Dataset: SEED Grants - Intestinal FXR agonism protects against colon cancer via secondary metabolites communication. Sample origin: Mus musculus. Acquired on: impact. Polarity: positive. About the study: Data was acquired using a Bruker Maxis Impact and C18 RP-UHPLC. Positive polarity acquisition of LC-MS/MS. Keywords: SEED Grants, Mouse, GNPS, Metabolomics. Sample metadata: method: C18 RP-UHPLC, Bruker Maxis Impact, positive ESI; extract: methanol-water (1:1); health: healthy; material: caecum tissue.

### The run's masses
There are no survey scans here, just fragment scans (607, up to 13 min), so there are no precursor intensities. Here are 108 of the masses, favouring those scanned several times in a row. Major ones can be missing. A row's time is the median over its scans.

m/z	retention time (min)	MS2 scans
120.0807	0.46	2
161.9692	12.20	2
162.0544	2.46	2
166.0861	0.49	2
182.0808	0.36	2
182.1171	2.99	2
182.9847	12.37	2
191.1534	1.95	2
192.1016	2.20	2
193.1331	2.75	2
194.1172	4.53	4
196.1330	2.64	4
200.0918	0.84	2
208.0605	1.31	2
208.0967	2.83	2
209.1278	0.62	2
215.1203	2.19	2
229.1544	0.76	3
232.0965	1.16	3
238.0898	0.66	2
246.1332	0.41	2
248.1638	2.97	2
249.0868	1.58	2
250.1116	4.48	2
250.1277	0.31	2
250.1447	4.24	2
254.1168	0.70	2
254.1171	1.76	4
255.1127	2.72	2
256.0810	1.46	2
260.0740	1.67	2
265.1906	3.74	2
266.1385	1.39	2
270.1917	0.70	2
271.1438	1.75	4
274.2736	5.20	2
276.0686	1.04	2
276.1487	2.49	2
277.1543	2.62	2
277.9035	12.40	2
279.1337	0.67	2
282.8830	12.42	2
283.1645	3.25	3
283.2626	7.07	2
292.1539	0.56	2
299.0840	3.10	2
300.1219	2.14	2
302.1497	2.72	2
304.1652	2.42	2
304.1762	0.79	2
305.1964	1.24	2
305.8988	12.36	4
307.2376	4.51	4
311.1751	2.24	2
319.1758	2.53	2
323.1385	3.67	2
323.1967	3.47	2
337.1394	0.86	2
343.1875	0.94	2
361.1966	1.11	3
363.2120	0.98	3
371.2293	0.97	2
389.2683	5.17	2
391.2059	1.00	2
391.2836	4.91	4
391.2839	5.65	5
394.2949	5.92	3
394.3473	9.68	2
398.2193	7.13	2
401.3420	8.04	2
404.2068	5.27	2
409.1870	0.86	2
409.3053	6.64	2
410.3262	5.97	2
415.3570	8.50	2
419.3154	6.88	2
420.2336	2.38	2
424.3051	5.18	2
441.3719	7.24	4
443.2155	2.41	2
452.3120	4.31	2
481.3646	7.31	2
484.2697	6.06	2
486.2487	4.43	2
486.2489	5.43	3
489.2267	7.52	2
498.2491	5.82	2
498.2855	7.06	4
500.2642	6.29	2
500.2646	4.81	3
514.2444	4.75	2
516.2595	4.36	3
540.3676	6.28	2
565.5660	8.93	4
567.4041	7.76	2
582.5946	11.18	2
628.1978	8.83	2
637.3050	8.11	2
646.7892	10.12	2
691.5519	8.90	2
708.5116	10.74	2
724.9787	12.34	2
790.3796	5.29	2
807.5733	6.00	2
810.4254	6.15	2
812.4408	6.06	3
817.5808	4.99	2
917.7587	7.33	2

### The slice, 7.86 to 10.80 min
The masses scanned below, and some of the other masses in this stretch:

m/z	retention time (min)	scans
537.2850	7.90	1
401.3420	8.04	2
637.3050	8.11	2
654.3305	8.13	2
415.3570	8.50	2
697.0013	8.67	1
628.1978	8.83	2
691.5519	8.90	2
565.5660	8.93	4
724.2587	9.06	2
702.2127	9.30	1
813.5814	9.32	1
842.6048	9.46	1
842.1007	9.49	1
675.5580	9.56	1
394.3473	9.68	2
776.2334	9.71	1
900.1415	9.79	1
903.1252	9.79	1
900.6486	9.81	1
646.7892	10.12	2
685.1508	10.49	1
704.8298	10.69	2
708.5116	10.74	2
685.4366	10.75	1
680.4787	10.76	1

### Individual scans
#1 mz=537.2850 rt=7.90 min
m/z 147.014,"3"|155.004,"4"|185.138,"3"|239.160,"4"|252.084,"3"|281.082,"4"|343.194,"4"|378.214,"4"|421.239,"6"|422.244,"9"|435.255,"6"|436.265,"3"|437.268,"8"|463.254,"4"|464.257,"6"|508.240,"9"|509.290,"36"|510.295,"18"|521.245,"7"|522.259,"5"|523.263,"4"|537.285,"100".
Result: Tentative composition C33H37N4O3+. Estimated probability 0.58. Class: Tetrapyrroles and derivatives.
Annotated peaks:
  m/z 421.239 C28H29N4+ loss of C5H8O3
  m/z 422.244 C25H32N3O3+ loss of C8H5N
  m/z 436.265 C31H34NO+ loss of C2H3N3O2
  m/z 437.268 C29H33N4+ loss of C4H4O3
  m/z 509.290 C32H37N4O2+ loss of CO
  m/z 537.285 C33H37N4O3+ precursor

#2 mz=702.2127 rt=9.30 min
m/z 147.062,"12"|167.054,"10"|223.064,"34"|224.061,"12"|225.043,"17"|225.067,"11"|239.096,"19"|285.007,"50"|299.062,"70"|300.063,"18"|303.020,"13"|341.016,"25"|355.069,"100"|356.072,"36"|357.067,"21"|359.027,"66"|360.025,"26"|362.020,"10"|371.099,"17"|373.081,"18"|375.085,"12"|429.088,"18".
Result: Reads as siloxane background ion. Estimated probability 0.95.

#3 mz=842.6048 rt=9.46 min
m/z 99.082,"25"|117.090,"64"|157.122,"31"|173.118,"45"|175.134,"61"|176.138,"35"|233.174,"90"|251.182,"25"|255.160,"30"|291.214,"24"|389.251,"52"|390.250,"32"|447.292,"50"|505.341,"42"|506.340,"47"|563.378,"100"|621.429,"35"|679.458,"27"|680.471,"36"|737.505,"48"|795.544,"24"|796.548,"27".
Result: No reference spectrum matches. Formula: undetermined. By mass alone: 173.118 C9H17O3+, 157.122 C9H17O2+.

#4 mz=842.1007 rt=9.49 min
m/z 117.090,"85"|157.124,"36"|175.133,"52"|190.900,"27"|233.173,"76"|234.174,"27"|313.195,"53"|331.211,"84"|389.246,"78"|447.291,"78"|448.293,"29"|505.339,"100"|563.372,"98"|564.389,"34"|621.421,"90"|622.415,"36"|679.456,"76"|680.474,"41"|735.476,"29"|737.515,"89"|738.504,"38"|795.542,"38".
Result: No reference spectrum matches. Formula: undetermined.

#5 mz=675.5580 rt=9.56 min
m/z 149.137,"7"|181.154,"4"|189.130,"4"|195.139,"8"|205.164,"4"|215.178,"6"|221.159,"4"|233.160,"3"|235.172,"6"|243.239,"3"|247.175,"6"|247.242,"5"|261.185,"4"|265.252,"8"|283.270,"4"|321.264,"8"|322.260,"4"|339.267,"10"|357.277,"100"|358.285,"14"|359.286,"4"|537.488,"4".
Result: C42H75O6+; most likely C42H74O6 as [M+H]+. No structure assigned.

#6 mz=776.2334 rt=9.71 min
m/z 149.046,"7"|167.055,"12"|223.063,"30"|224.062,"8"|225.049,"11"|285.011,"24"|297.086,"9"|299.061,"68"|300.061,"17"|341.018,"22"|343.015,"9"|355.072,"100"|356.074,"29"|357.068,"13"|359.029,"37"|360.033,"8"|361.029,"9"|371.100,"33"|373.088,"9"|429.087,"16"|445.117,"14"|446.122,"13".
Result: Reads as siloxane background ion. Estimated probability 0.95.

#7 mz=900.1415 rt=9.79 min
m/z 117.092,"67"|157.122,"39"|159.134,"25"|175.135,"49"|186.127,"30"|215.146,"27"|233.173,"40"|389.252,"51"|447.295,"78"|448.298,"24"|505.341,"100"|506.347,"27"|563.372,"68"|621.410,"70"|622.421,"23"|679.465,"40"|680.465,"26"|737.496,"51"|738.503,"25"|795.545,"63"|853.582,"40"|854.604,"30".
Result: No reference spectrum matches. Formula: undetermined. By mass alone: 157.122 C9H17O2+.

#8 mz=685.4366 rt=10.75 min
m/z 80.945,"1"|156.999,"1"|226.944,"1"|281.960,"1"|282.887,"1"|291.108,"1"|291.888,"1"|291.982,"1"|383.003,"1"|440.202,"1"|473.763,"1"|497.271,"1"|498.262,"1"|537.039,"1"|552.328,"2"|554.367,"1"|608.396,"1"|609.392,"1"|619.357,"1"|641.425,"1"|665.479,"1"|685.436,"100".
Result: Tentative composition C42H63NaO4P+. A better scan would help confirm this.

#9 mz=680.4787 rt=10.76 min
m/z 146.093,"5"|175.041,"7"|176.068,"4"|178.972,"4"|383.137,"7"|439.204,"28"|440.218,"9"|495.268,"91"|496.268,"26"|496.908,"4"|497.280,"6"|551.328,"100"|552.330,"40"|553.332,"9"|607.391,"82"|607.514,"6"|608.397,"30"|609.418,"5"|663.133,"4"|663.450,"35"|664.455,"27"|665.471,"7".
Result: Likely Tris(2,4-di-tert-butylphenyl)phosphate, CC(C)(C)c1ccc(OP(=O)(Oc2ccc(C(C)(C)C)cc2C(C)(C)C)Oc2ccc(C(C)(C)C)cc2C(C)(C)C)c(C(C)(C)C)c1 (C42H63O4P, [M+NH4]+). Estimated probability 0.79. Class: Organic phosphoric acids and derivatives.
Annotated peaks:
  m/z 439.204 C26H32O4P+
  m/z 497.280 C30H42O4P+ loss of C12H25N
  m/z 551.328 C34H48O4P+ loss of C8H19N
  m/z 607.391 C38H56O4P+ loss of C4H11N
Ranked candidates for C42H63O4P [M+NH4]+:
  Tris(2,4-di-tert-butylphenyl)phosphate, CC(C)(C)c1ccc(OP(=O)(Oc2ccc(C(C)(C)C)cc2C(C)(C)C)Oc2ccc(C(C)(C)C)cc2C(C)(C)C)c(C(C)(C)C)c1, p=0.79
  something else, p=0.21

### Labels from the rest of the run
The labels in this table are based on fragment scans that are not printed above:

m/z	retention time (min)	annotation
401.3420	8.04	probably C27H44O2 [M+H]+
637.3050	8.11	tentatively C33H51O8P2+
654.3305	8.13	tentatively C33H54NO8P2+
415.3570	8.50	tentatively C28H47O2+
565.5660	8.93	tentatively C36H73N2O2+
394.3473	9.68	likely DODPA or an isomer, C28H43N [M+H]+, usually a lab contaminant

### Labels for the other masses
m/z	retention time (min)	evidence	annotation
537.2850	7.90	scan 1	tentatively C33H37N4O3+
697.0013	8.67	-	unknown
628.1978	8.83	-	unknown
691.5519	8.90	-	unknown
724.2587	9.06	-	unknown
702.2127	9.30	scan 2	probably a siloxane background ion
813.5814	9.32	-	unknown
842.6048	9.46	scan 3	unknown
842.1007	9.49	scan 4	unknown
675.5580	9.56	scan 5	probably C42H74O6 [M+H]+
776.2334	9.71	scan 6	probably a siloxane background ion
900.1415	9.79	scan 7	unknown
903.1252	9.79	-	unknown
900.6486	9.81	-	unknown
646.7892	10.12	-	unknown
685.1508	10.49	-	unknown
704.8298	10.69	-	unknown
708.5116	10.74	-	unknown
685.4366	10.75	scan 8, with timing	probably [M+Na]+ of the molecule that gives 680.4787 (likely Tris(2,4-di-tert-butylphenyl)phosphate), usually a lab contaminant
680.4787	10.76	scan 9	likely Tris(2,4-di-tert-butylphenyl)phosphate, C42H63O4P [M+NH4]+, usually a lab contaminant

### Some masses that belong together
- At 10.76 min, 2 masses probably come from one molecule, likely Tris(2,4-di-tert-butylphenyl)phosphate (C42H63O4P), usually a lab contaminant: 680.4787 [M+NH4]+ and 685.4366 [M+Na]+.